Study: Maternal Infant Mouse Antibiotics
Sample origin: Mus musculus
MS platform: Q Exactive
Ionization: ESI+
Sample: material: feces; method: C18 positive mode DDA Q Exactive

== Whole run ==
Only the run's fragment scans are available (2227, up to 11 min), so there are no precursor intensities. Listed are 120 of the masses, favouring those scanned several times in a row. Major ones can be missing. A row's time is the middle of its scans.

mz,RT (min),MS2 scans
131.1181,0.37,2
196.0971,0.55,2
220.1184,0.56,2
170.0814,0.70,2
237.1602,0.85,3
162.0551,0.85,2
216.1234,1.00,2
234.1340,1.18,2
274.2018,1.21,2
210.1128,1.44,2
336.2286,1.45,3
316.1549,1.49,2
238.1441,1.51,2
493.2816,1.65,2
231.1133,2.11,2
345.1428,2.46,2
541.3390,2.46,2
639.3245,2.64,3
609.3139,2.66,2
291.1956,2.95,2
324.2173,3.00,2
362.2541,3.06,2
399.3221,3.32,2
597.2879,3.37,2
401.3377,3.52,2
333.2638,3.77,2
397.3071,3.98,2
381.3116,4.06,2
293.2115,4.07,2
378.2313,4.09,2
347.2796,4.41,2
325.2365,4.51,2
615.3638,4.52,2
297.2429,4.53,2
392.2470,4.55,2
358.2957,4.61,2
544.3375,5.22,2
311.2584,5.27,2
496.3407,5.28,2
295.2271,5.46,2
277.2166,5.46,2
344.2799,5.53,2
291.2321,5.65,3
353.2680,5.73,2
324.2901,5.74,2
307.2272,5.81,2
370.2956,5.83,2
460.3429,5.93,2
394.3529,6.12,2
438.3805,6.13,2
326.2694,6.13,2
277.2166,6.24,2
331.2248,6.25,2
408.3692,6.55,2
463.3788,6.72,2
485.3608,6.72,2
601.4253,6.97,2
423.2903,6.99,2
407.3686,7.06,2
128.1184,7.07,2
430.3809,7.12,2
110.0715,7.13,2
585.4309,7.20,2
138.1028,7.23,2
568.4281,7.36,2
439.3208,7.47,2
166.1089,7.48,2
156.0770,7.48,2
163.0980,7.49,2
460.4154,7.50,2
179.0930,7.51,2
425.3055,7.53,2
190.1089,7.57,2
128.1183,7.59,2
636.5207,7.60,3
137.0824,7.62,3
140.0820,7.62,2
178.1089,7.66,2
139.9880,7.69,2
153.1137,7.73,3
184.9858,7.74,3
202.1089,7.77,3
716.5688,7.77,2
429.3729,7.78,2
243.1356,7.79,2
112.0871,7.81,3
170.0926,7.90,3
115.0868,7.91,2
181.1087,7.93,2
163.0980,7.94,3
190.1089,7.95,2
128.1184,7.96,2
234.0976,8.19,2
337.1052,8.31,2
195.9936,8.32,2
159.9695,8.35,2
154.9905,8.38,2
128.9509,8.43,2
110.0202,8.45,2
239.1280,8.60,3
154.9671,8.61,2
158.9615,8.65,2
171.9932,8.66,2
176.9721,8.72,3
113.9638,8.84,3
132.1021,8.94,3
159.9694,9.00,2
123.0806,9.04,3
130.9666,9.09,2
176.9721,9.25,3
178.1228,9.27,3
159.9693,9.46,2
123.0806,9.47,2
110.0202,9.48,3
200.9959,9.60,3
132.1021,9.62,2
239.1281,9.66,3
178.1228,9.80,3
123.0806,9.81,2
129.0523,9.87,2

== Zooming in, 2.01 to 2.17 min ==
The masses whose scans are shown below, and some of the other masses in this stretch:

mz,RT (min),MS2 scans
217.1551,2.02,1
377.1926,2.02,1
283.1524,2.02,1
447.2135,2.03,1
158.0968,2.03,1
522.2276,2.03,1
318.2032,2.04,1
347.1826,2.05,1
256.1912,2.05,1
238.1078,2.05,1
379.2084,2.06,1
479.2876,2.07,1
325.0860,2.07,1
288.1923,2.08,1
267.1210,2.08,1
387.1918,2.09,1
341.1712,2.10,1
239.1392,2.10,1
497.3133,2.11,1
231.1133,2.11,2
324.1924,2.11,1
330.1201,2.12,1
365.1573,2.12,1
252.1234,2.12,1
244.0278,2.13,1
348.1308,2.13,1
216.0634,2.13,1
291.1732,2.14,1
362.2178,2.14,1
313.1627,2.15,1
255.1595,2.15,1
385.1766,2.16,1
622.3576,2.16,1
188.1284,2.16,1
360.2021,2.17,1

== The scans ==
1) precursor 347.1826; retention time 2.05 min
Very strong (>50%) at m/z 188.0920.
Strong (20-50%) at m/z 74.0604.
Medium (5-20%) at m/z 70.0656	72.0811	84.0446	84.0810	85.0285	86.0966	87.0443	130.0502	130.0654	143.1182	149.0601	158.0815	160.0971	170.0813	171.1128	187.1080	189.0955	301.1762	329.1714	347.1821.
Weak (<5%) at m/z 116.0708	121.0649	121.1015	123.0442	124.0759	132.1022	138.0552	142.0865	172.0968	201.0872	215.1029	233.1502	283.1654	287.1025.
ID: Losses from the precursor: CH2O2 to 301.1762. Ion C15H27N2O7+, likely [M+H]+ of C15H26N2O7; structure open. Confidence 0.87. Class: Carboxylic acids and derivatives.

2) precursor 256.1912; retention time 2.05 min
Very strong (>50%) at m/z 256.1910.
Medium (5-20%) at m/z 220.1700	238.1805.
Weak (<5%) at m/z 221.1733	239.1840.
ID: Losses from the precursor: H2O to 238.1805, 2 H2O to 220.1700. Ion C14H26NO3+, likely [M+H]+ of C14H25NO3; structure open. Confidence 0.89.

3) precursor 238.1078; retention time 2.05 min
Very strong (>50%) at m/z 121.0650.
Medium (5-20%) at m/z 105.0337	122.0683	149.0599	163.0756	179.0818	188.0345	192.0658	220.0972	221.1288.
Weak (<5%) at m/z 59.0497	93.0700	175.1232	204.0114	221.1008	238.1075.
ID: Composition C12H16NO4+; not identified further. Confidence 1.00.

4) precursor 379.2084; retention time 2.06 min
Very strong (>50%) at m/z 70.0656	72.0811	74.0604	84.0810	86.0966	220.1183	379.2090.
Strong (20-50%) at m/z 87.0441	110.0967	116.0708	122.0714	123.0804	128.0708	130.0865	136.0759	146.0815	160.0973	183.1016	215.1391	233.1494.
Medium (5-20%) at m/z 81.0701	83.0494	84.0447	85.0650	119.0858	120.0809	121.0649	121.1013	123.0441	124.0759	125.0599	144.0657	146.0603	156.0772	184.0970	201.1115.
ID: Losses from the precursor: C6H10O4 to 233.1494. Fragments with one fitting formula: 86.0966 C5H12N+, 84.0810 C5H10N+, 74.0604 C3H8NO+, 72.0811 C4H10N+, 70.0656 C4H8N+. Often a marker: 86.0966 (leucine or isoleucine immonium), 84.0810 (lysine or pipecolate immonium), 70.0656 (proline immonium); isomers are possible. Tentative formulas, best first: C16H31N2O8+, score 0.24.

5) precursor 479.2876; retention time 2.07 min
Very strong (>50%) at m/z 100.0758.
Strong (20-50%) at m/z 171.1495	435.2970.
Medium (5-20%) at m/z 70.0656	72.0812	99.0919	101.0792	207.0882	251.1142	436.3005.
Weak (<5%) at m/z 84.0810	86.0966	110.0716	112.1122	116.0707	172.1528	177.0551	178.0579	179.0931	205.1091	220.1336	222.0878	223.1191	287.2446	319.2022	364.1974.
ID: Losses from the precursor: CO2 to 435.2970. Fragments with one fitting formula: 171.1495 C9H19N2O+, 100.0758 C5H10NO+, 99.0919 C5H11N2+, 72.0812 C4H10N+, 70.0656 C4H8N+.

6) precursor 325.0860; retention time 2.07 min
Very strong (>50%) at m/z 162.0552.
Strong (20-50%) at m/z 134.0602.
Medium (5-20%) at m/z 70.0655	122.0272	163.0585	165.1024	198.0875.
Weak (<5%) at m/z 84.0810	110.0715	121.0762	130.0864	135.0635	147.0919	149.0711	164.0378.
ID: Ion C14H17N2O5S+, likely [M+H]+ of C14H16N2O5S; structure open. Confidence 0.90. Class: Carboxylic acids and derivatives.

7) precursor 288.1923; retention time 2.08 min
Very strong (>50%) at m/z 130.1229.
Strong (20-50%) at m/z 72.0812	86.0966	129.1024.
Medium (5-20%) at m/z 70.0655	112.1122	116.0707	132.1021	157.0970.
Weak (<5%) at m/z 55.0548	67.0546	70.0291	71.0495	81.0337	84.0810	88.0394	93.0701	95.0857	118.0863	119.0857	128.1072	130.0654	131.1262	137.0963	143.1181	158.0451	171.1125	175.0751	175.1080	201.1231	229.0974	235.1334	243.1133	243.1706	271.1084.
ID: Ion C13H26N3O4+, likely [M+H]+ of C13H25N3O4; structure open. Confidence 0.93.

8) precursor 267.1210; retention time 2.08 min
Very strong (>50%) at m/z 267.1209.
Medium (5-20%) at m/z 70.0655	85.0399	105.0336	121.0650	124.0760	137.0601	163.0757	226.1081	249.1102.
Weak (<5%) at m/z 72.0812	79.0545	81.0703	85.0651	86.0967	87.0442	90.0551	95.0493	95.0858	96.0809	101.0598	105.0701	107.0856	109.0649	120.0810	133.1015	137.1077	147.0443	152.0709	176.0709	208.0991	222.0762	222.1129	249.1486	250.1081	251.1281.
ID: Losses from the precursor: H2O to 249.1102. Fragments with one fitting formula: 124.0760 C7H10NO+, 121.0650 C8H9O+, 86.0967 C5H12N+, 85.0399 C3H5N2O+, 70.0655 C4H8N+. Often a marker: 86.0967 (leucine or isoleucine immonium), 70.0655 (proline immonium); isomers are possible.

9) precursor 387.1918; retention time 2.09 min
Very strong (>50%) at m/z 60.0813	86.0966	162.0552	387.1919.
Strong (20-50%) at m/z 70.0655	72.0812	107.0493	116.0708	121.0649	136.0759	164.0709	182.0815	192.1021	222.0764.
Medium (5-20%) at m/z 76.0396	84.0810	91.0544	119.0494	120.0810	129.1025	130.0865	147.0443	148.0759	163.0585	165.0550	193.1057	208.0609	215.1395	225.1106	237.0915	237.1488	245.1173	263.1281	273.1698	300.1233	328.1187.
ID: Losses from the precursor: C3H9N to 328.1187. Peaks explained: 162.0552 C9H8NO2+, 60.0813 C3H10N+. Ion C21H27N2O5+, likely [M]+ of C21H27N2O5; structure open. Confidence 0.89.
Possible structures for C21H27N2O5 [M]+ (probability):
- C[N+](C)(C)C(Cc1ccc(O)cc1)C(=O)NC(Cc1ccc(O)cc1)C(=O)O (in silico), p=22%
- other, p=78%

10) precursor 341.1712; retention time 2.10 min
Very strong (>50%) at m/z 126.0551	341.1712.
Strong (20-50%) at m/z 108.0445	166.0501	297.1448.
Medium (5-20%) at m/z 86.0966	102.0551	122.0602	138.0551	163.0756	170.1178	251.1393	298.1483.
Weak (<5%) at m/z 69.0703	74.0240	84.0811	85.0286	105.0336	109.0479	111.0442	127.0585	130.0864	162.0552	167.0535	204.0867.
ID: Reads as metal adduct ion. Confidence 0.56.

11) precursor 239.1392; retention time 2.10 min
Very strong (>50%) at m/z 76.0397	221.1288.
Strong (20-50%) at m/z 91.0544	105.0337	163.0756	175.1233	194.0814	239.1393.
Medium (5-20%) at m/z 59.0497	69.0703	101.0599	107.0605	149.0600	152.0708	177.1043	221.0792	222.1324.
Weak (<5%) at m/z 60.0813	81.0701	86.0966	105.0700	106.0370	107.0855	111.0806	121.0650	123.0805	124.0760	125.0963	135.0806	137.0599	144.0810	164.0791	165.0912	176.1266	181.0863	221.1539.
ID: Composition C12H19N2O3+; not identified further. Confidence 0.91.
Possible structures for C12H15NO3 [M+NH4]+ (probability):
- Carbofuran, CNC(=O)Oc1cccc2c1OC(C)(C)C2, p=16%
- other, p=84%

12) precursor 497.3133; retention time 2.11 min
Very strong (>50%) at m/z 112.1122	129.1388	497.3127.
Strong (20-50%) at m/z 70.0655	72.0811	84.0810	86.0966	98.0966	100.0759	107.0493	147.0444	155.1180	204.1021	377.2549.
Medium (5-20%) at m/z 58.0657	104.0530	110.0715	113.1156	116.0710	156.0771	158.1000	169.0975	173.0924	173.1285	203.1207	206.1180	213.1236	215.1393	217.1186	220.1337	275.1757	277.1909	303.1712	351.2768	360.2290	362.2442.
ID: Ion C28H41N4O4+, likely [M+H]+ of C28H40N4O4; structure open. Confidence 0.90.
Possible structures for C28H40N4O4 [M+H]+ (probability):
- O=C1CC(c2ccc(O)cc2)NCCCNCCCCN(C(=O)CCc2ccc(O)cc2)CCCN1 (in silico), p=20%
- other, p=80%

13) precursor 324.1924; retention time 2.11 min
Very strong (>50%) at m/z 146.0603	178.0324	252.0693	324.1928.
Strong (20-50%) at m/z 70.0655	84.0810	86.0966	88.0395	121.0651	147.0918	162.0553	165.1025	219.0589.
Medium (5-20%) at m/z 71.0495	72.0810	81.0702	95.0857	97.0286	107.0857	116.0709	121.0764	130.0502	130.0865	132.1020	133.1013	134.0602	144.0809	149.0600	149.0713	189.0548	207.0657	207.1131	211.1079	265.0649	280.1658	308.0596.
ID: Ion formula probably C16H26N3O4+. A better scan would help confirm this. Confidence 0.68.

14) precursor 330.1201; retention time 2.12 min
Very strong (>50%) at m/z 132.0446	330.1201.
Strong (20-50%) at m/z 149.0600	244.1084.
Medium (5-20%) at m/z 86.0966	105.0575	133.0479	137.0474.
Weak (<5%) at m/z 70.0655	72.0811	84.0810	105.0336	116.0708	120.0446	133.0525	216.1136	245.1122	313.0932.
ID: Fragment formulas: 244.1084 C13H14N3O2+, 132.0446 C8H6NO+. Ion formula probably C15H16N5O4+. Confidence 0.70.

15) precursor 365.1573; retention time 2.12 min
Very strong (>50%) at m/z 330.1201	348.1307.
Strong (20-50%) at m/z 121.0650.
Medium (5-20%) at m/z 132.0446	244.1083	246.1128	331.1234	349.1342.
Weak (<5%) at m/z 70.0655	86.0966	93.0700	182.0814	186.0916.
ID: Composition C17H26NaO7+; not identified further. This ion alone may not settle the call.

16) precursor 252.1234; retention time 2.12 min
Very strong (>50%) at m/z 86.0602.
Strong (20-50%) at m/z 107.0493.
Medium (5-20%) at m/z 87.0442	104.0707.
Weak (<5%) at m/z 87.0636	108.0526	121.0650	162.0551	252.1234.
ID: Ion C13H18NO4+, likely [M+H]+ of C13H17NO4; structure open. Confidence 0.98. Class: Carboxylic acids and derivatives.
Possible structures for C13H17NO4 [M+H]+ (probability):
- O=C(O)CCCNC(=O)CCc1ccc(O)cc1 (in silico), p=21%
- other, p=79%

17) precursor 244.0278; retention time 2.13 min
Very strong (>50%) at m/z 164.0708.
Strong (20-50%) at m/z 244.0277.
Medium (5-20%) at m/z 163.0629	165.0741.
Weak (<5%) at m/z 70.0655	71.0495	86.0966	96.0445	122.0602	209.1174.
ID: Ion C9H10NO5S+, likely [M+H]+ of C9H9NO5S; structure open. Confidence 0.97. Class: Organic sulfuric acids and derivatives.
Possible structures for C9H9NO5S [M+H]+ (probability):
- O=C1CCc2cc(OS(=O)(=O)O)ccc2N1 (in silico), p=16%
- other, p=84%

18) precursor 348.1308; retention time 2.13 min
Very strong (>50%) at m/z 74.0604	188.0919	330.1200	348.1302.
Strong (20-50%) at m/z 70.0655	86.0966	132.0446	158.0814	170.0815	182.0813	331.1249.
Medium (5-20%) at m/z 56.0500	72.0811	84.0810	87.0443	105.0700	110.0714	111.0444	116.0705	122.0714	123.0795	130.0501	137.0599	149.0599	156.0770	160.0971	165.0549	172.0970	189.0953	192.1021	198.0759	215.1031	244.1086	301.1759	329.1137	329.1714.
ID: Ion formula probably C15H18N5O5+. This ion alone may not settle the call. Confidence 0.67.

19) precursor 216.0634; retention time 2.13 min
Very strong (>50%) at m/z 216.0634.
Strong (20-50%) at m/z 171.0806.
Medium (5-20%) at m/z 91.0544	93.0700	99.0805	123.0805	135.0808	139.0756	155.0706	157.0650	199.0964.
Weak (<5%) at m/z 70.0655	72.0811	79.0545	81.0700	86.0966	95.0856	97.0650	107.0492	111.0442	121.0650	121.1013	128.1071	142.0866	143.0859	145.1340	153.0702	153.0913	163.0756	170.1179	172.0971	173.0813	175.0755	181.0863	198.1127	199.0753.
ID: Composition C10H11NNaO3+; not identified further. This ion alone may not settle the call.

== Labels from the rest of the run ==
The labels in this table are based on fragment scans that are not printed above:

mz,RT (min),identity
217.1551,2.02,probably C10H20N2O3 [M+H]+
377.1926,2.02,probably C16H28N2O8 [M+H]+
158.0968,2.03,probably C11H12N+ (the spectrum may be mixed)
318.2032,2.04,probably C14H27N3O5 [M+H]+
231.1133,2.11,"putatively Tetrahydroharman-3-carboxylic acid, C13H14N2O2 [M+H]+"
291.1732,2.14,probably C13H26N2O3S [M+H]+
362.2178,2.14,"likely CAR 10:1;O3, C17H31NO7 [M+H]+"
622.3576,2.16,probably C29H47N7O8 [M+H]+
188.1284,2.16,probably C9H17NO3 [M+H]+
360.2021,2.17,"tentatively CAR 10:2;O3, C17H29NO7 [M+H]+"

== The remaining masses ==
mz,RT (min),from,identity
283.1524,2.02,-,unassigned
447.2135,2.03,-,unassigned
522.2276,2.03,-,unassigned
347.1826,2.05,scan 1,probably C15H26N2O7 [M+H]+
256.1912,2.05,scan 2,probably C14H25NO3 [M+H]+
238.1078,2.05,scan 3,C12H16NO4+
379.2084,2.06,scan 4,unassigned
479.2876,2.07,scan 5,unassigned
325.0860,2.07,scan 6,probably C14H16N2O5S [M+H]+
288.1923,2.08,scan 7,probably C13H25N3O4 [M+H]+
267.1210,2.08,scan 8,unassigned
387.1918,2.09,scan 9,probably C21H27N2O5 [M]+
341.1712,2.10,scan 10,probably a metal adduct ion
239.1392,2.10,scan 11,C12H19N2O3+
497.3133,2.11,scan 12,probably C28H40N4O4 [M+H]+
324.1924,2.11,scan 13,tentatively C16H26N3O4+
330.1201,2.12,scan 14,tentatively C15H16N5O4+
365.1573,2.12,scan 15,probably C17H26NaO7+
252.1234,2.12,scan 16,probably C13H17NO4 [M+H]+
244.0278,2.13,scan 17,probably C9H9NO5S [M+H]+
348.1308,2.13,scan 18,tentatively C15H18N5O5+
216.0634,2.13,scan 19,probably C10H11NNaO3+
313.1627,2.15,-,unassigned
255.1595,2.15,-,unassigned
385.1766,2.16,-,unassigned